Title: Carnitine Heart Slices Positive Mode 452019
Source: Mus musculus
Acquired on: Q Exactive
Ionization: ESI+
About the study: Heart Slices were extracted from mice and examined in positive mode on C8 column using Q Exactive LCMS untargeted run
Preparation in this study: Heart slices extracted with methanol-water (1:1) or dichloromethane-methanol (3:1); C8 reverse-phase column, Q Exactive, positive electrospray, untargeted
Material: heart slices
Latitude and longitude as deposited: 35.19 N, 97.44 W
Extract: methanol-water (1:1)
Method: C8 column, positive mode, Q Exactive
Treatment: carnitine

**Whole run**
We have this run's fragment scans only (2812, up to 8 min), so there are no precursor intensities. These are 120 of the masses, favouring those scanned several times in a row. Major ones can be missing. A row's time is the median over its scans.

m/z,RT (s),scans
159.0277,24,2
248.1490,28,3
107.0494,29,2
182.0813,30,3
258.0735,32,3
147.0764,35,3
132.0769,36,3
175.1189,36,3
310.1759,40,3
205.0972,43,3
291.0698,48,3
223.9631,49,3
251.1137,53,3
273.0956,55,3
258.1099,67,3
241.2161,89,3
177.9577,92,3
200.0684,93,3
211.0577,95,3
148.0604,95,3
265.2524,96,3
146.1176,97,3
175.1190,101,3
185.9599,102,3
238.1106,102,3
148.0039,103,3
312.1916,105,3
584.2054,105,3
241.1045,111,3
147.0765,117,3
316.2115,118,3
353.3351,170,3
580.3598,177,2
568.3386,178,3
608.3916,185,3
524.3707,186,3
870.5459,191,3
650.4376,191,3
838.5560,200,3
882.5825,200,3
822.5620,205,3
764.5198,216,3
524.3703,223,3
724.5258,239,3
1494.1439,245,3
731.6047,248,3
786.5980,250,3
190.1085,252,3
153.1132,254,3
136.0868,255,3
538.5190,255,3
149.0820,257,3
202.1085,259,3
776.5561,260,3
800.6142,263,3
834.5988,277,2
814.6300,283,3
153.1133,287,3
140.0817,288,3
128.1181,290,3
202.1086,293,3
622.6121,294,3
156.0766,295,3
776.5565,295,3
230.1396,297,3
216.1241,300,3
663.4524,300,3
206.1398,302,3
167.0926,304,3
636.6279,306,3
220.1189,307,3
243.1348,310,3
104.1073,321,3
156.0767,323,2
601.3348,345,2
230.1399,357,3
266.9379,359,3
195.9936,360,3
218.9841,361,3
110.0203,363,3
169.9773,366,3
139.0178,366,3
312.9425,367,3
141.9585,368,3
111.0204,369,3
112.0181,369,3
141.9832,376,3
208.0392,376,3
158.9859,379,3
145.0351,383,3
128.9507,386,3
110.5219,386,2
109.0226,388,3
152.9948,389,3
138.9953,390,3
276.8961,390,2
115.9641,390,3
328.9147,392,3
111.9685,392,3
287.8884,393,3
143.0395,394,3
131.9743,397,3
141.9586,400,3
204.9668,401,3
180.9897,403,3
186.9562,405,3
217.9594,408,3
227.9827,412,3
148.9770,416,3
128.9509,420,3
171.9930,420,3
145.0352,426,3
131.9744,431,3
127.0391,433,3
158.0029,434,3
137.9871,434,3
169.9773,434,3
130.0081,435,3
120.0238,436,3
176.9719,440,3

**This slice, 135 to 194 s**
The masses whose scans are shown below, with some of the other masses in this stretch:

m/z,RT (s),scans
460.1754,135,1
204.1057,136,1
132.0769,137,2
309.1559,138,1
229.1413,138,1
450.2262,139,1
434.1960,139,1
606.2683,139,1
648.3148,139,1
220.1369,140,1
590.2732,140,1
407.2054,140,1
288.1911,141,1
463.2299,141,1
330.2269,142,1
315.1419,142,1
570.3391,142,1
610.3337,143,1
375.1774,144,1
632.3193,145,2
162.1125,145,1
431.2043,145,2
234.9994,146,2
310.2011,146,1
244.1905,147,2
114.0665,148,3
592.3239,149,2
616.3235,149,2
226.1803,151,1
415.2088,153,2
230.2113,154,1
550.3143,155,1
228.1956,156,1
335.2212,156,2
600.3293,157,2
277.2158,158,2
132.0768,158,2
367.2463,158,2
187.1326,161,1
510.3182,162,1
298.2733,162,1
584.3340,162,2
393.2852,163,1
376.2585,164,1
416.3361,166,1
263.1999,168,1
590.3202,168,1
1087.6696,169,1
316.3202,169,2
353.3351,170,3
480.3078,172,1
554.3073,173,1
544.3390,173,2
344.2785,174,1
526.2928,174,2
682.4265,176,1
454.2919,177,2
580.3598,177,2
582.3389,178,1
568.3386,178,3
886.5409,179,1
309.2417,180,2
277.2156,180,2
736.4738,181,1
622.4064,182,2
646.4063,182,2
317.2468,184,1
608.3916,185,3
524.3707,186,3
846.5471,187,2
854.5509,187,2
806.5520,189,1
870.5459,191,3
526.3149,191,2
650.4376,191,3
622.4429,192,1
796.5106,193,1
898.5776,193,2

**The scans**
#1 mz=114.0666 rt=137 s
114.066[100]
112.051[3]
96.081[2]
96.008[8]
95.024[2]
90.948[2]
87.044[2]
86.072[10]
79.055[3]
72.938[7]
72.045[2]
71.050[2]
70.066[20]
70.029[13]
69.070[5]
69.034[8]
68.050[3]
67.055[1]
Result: Neutral losses: CO to 86.072. Fragments: 86.072 C3H8N3+, 72.045 C3H6NO+, 70.029 C3H4NO+. Ion C4H8N3O+, likely [M+H]+ of C4H7N3O; structure open.

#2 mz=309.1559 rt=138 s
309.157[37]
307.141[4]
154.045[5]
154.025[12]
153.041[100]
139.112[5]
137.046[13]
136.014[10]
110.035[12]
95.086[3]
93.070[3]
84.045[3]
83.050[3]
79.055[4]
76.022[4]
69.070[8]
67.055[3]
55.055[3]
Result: Ranked ion formulas (unconfirmed): C14H21N4O4+, score 0.60. If right, neutral C14H20N4O4, [M+H]+. Assuming C14H21N4O4+: assigned ions: 153.041 C5H5N4O2+, 137.046 C5H5N4O+, 110.035 C4H4N3O+.

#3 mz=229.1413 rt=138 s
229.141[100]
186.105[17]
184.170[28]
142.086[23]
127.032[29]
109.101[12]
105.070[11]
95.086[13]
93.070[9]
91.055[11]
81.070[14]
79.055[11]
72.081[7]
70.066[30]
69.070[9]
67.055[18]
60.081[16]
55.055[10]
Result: Low-mass fragments fit 72.081 C4H10N+, 70.066 C4H8N+, 60.081 C3H10N+. Possible markers: 70.066 (proline immonium).

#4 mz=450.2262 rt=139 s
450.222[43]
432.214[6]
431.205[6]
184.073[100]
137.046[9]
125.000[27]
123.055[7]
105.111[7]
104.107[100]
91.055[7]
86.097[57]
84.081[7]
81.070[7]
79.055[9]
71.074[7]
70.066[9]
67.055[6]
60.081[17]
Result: Low-mass fragments fit 104.107 C5H14NO+, 86.097 C5H12N+, 79.055 C6H7+, 70.066 C4H8N+, 60.081 C3H10N+. Possible markers: 104.107 (choline).

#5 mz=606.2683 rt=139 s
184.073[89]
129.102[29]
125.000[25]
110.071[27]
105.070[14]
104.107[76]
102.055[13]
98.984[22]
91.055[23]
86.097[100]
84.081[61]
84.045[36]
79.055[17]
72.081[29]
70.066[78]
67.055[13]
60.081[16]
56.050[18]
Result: Low-mass fragments fit 104.107 C5H14NO+, 86.097 C5H12N+, 84.081 C5H10N+, 84.045 C4H6NO+, 70.066 C4H8N+. Possible markers: 104.107 (choline), 84.081 (lysine or pipecolate immonium), 84.045 (glutamate or glutamine fragment).

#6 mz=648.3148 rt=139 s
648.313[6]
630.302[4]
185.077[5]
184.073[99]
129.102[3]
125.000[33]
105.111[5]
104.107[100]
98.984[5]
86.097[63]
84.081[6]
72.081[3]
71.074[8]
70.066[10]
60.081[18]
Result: Low-mass fragments fit 104.107 C5H14NO+, 86.097 C5H12N+, 84.081 C5H10N+, 70.066 C4H8N+, 60.081 C3H10N+. Possible markers: 104.107 (choline).

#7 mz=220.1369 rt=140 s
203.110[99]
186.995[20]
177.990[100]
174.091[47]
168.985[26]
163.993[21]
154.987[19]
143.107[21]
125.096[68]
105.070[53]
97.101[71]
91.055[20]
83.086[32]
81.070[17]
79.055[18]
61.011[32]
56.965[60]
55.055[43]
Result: Tentative composition C10H22NO2S+. The call may need more than this one scan.

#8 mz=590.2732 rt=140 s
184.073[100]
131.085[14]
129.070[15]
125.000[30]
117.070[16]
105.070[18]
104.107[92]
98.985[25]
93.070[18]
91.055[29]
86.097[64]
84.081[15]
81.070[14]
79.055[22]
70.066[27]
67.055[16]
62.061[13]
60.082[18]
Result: Low-mass fragments fit 104.107 C5H14NO+, 91.055 C7H7+, 86.097 C5H12N+, 79.055 C6H7+, 70.066 C4H8N+. Possible markers: 104.107 (choline), 91.055 (benzyl or tropylium), 70.066 (proline immonium). Ranked ion formulas (unconfirmed): C32H41NNaO8+, score 0.15.

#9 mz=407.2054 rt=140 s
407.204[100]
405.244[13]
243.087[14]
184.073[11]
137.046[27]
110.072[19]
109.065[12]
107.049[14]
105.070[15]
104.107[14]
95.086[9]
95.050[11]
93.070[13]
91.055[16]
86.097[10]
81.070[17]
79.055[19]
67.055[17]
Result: Low-mass fragments fit 110.072 C5H8N3+, 91.055 C7H7+, 81.070 C6H9+, 79.055 C6H7+, 67.055 C5H7+. Possible markers: 110.072 (histidine immonium), 91.055 (benzyl or tropylium).

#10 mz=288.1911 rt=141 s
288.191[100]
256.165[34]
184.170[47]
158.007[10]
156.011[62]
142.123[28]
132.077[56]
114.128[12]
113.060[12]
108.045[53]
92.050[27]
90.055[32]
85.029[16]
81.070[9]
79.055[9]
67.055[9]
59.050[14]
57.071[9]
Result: Neutral losses: CH4O to 256.165. Tentative composition C13H26N3O4+. The call may need more than this one scan.
Ranked candidates for C13H25N3O4 [M+H]+: Ile-Gly-Val, CCC(C)C(N)C(=O)NCC(=O)NC(C(=O)O)C(C)C 0.07 | Leu-Gly-Val, CC(C)CC(N)C(=O)NCC(=O)NC(C(=O)O)C(C)C 0.06 | other 0.87

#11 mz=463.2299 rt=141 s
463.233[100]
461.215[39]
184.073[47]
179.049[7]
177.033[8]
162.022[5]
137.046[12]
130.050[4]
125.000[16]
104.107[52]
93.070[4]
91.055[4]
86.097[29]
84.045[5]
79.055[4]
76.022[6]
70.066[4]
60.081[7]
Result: Low-mass fragments fit 104.107 C5H14NO+, 93.070 C7H9+, 86.097 C5H12N+, 84.045 C4H6NO+, 60.081 C3H10N+. Possible markers: 104.107 (choline).

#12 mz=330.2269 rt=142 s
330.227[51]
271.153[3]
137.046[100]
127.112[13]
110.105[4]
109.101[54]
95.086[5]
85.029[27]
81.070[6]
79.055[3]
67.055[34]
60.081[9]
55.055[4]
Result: Tentative composition C17H32NO5+. The call may need more than this one scan.

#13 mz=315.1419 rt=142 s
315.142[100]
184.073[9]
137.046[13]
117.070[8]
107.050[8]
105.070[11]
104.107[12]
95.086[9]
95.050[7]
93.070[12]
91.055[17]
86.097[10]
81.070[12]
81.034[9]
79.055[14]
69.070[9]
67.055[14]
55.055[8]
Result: Low-mass fragments fit 104.107 C5H14NO+, 91.055 C7H7+, 81.070 C6H9+, 79.055 C6H7+, 67.055 C5H7+. Possible markers: 104.107 (choline), 91.055 (benzyl or tropylium).

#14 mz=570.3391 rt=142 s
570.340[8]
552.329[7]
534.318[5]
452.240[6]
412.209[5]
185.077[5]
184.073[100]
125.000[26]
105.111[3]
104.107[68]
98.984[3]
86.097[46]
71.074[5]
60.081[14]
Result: Tentatively the lipid LPC 18:1;O3 (C26H52NO10P, [M+H]+). A better scan would help confirm this.

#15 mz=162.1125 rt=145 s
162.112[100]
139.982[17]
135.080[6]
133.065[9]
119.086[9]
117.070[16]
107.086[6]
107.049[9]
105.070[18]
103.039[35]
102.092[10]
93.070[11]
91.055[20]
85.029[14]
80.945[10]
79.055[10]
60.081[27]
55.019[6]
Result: Neutral losses: C3H9N to 103.039, C2H4O2 to 102.092. Assigned ions: 103.039 C4H7O3+, 102.092 C5H12NO+, 91.055 C7H7+, 85.029 C4H5O2+, 79.055 C6H7+, 60.081 C3H10N+. Tentative composition C7H16NO3+.

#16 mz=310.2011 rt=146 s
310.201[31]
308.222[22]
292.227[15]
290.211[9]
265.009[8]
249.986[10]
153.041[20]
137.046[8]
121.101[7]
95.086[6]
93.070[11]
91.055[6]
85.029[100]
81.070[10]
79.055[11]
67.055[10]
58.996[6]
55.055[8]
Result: Fragments: 93.070 C7H9+, 85.029 C4H5O2+, 81.070 C6H9+, 79.055 C6H7+, 67.055 C5H7+, 55.055 C4H7+. Level 3: CAR 10:3 | C17H27NO4 | [M+H]+. The chain is known only by its carbons and double bonds.

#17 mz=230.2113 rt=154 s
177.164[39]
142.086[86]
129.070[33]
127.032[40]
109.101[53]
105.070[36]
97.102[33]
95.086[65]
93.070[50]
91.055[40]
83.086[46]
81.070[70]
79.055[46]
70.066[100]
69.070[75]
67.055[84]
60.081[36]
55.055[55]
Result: Assigned product ions: 81.070 C6H9+, 69.070 C5H9+, 67.055 C5H7+. Ion formula C13H28NO2+; adduct and structure open.

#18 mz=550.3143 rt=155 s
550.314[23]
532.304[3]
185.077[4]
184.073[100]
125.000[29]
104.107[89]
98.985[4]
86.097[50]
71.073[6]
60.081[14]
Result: Assigned ions: 184.073 C5H15NO4P+, 125.000 C2H6O4P+, 104.107 C5H14NO+, 86.097 C5H12N+. Ion formula C26H49NO9P+; adduct and structure open. Likely class: Glycerophospholipids.

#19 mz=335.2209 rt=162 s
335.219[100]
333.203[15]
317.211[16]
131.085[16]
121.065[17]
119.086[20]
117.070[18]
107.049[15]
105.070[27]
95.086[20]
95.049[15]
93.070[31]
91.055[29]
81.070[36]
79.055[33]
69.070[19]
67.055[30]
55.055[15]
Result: Fragment formulas: 105.070 C8H9+, 93.070 C7H9+, 91.055 C7H7+, 81.070 C6H9+, 79.055 C6H7+, 67.055 C5H7+. Tentative: 14-deoxyandrographolide (C20H30O4, [M+H]+), C=C1CCC2C(C)(CO)C(O)CCC2(C)C1CCC1=CCOC1=O, or a close isomer. The spectrum does not separate it from 7-hydroxy-1,4a-dimethyl-9-oxo-7-propan-2-yl-2,3,4,4b,5,6,10,10a-octahydrophenanthrene-1-carboxylic acid (CC(C)C1(O)C=C2C(=O)CC3C(C)(C(=O)O)CCCC3(C)C2CC1).

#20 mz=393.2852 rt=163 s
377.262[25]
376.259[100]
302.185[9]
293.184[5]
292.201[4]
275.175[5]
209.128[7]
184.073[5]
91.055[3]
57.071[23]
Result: Peaks explained: 376.259 C21H34N3O3+, 275.175 C16H23N2O2+, 209.128 C11H17N2O2+, 57.071 C4H9+. [M+NH4]+ of C21H33N3O3; best candidate, uncertain: CC(C)(C)C(=O)Nc1cc(NC(=O)C(C)(C)C)cc(NC(=O)C(C)(C)C)c1.
Ranked candidates for C21H33N3O3 [M+NH4]+: CC(C)(C)C(=O)Nc1cc(NC(=O)C(C)(C)C)cc(NC(=O)C(C)(C)C)c1 0.63 | N-[3,5-bis(2-methylbutanoylamino)phenyl]-2-methylbutanamide, CCC(C)C(=O)Nc1cc(NC(=O)C(C)CC)cc(NC(=O)C(C)CC)c1 0.05 | other 0.32

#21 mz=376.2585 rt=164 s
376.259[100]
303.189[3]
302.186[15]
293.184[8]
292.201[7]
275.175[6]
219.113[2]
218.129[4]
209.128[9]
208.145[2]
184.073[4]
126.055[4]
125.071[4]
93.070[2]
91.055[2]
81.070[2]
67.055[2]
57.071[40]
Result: Comes out with scan 20, and the two masses fit one molecule, C21H33N3O3, as [M+NH4]+ there and [M+H]+ here. So this ion is probably C21H34N3O3+.

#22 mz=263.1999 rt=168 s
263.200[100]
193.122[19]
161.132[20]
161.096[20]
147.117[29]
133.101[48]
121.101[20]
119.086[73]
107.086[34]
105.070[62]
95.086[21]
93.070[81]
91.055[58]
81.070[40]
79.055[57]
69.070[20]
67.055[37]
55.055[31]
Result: Fragments: 119.086 C9H11+, 105.070 C8H9+, 93.070 C7H9+. Ion formula C17H27O2+; adduct and structure open.

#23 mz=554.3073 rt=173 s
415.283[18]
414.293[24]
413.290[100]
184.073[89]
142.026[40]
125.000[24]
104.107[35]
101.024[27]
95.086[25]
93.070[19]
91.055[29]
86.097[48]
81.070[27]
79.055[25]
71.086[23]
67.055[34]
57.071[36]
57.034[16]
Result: Fragments: 413.290 C23H41O6+, 184.073 C5H15NO4P+, 86.097 C5H12N+. Ion formula C25H49NO10P+; adduct and structure open. Likely class: Glycerophospholipids.

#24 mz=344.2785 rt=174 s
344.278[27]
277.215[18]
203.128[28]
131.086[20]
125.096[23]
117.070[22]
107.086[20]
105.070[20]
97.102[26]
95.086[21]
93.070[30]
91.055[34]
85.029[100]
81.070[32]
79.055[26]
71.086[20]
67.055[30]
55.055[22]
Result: Assigned ions: 91.055 C7H7+, 85.029 C4H5O2+. Tentative composition C19H38NO4+.

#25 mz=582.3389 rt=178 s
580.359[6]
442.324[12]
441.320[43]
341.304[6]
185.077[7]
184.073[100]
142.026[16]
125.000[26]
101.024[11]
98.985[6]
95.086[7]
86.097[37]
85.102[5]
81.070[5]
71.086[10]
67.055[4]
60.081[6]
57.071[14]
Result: Assigned product ions: 441.320 C25H45O6+, 184.073 C5H15NO4P+, 125.000 C2H6O4P+, 86.097 C5H12N+. Ion formula C27H53NO10P+; adduct and structure open.

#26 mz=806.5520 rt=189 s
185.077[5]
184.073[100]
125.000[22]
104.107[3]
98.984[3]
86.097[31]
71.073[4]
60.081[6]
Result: Peaks explained: 184.073 C5H15NO4P+, 86.097 C5H12N+. Ion formula C42H81NO11P+; adduct and structure open.

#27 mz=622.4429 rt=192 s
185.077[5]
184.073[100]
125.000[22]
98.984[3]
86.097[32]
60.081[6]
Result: Assigned product ions: 184.073 C5H15NO4P+, 86.097 C5H12N+. Level 3: PC 24:0 | C32H64NO8P | [M+H]+.

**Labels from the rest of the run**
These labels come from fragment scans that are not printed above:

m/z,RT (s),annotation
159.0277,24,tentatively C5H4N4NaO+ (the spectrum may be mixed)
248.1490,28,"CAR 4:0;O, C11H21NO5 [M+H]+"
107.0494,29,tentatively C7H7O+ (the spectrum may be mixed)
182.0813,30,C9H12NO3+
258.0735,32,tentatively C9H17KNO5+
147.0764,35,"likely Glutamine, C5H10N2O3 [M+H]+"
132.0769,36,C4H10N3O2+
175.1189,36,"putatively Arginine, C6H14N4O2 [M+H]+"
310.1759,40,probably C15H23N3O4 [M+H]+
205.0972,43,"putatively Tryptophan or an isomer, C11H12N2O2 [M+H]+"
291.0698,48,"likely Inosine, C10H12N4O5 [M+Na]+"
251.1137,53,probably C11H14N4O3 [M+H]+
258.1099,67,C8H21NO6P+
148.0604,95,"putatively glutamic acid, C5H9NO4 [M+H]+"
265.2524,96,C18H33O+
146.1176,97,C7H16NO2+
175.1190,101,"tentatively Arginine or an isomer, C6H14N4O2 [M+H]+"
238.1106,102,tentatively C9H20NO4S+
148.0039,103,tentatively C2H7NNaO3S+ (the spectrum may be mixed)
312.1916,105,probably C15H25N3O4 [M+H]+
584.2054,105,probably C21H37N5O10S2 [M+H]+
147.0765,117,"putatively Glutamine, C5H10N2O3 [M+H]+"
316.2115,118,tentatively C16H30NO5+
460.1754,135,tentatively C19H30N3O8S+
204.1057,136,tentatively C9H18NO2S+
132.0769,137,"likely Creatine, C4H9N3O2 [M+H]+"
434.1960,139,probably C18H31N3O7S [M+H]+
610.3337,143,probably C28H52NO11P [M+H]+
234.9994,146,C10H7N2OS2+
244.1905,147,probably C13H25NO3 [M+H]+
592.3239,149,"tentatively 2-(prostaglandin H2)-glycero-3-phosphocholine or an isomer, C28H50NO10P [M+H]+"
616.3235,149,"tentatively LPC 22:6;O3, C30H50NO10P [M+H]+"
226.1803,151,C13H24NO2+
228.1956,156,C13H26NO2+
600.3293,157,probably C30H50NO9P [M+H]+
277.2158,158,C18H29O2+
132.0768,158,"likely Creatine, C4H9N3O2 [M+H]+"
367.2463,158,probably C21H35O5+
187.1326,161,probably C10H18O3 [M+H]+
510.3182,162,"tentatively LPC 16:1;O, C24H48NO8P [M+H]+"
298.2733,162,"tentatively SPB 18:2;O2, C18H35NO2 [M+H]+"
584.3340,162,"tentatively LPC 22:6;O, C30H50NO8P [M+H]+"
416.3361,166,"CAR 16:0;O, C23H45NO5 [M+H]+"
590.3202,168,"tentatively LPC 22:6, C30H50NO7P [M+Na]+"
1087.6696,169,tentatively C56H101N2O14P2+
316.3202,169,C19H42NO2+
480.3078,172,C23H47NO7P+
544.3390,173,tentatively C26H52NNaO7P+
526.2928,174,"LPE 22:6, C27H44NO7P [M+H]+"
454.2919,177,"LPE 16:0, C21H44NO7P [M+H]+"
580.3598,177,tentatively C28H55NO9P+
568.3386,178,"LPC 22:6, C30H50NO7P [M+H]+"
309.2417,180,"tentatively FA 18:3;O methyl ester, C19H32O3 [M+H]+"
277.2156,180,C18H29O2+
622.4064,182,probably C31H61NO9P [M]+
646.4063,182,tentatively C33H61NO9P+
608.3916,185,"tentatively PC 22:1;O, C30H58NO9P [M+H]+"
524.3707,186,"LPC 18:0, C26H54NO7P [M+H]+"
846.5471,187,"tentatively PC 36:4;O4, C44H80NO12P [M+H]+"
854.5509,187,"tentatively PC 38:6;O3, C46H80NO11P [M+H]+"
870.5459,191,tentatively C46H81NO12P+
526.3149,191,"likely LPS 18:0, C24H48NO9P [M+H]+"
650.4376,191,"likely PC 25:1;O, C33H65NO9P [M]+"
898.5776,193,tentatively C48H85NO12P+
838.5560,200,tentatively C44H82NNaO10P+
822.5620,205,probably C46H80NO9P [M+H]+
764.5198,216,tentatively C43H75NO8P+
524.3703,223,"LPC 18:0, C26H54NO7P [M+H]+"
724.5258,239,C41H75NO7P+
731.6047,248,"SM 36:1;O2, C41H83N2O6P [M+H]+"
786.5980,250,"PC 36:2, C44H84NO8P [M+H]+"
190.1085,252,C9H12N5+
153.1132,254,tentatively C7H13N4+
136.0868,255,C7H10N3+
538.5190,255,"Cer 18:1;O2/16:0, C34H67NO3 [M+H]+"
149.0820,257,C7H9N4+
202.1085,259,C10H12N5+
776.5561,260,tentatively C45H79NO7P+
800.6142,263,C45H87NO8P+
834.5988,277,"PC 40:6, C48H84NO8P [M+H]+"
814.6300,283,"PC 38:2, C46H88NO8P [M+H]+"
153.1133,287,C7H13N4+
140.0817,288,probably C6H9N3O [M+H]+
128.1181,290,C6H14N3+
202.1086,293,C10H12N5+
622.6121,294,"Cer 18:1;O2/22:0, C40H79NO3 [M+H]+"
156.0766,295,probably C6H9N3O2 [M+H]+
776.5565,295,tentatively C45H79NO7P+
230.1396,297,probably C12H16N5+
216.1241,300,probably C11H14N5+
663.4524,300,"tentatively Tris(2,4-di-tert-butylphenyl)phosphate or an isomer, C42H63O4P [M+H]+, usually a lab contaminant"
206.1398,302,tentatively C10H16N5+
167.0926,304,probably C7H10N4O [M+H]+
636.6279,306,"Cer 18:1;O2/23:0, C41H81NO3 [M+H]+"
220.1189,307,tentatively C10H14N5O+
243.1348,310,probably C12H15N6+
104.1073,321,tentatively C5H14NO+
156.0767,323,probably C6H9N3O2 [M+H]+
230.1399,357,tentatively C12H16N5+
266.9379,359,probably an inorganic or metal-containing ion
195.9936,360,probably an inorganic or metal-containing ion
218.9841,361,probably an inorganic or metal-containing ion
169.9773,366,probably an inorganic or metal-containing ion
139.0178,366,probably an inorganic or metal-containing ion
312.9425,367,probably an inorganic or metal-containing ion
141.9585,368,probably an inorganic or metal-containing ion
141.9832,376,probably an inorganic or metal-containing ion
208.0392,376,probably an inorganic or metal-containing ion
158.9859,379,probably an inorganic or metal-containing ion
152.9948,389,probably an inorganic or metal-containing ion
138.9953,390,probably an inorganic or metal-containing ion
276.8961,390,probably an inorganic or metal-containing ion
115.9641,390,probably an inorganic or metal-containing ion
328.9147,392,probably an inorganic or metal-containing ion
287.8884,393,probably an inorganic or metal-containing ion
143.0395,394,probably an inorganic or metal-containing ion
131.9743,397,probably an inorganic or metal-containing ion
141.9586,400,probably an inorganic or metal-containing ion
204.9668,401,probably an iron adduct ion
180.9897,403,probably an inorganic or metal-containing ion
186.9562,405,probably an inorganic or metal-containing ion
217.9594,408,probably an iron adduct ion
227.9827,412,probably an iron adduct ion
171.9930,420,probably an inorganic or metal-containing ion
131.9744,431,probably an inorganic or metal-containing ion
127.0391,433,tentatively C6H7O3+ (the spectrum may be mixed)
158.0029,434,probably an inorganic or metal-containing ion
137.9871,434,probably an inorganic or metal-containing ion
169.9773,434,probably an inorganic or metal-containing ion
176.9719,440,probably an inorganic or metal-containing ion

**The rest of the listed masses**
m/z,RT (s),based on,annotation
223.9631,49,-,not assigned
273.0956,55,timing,probably [M+Na]+ of the molecule that gives 251.1137 (C11H14N4O3)
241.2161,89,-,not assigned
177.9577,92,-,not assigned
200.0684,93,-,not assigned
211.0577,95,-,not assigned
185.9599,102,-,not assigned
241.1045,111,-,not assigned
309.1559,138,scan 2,not assigned
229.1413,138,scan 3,not assigned
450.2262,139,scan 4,not assigned
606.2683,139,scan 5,not assigned
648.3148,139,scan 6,not assigned
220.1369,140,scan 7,tentatively C10H22NO2S+
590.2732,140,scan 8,not assigned
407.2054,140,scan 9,not assigned
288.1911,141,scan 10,tentatively C13H26N3O4+
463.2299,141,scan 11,not assigned
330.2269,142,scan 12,tentatively C17H32NO5+
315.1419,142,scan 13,not assigned
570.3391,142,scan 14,"tentatively LPC 18:1;O3, C26H52NO10P [M+H]+"
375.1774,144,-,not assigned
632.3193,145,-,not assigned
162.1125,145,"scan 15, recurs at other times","tentatively C7H16NO3+ (perhaps background, or a peak's tail)"
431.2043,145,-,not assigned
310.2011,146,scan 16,"CAR 10:3, C17H27NO4 [M+H]+"
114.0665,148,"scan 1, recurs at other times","probably C4H7N3O [M+H]+ (perhaps background, or a peak's tail)"
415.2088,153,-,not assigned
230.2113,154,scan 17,C13H28NO2+
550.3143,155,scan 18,C26H49NO9P+
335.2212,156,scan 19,"tentatively 14-deoxyandrographolide or an isomer, C20H30O4 [M+H]+"
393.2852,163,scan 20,"tentatively CC(C)(C)C(=O)Nc1cc(NC(=O)C(C)(C)C)cc(NC(=O)C(C)(C)C)c1, C21H33N3O3 [M+NH4]+, usually a lab contaminant"
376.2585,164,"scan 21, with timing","probably [M+H]+ of the molecule that gives 393.2852 (C21H33N3O3), usually a lab contaminant"
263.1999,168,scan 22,C17H27O2+
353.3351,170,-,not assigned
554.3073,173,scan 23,C25H49NO10P+
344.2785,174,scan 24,tentatively C19H38NO4+
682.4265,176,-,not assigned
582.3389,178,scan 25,C27H53NO10P+
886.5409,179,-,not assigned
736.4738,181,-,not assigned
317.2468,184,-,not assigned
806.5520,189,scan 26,C42H81NO11P+
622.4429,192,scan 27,"PC 24:0, C32H64NO8P [M+H]+"
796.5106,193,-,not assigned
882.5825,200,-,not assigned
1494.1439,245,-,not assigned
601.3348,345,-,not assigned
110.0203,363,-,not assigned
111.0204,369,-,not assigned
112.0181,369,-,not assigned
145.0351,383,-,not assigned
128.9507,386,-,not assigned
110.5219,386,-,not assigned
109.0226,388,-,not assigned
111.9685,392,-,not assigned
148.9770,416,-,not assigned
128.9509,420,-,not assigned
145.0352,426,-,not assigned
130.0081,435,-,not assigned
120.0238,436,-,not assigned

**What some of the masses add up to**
- At 53 s, 2 masses probably come from one molecule, C11H14N4O3: 251.1137 [M+H]+ and 273.0956 [M+Na]+.
- At 163 s, 2 masses probably come from one molecule, tentatively CC(C)(C)C(=O)Nc1cc(NC(=O)C(C)(C)C)cc(NC(=O)C(C)(C)C)c1 (C21H33N3O3), usually a lab contaminant: 393.2852 [M+NH4]+ and 376.2585 [M+H]+.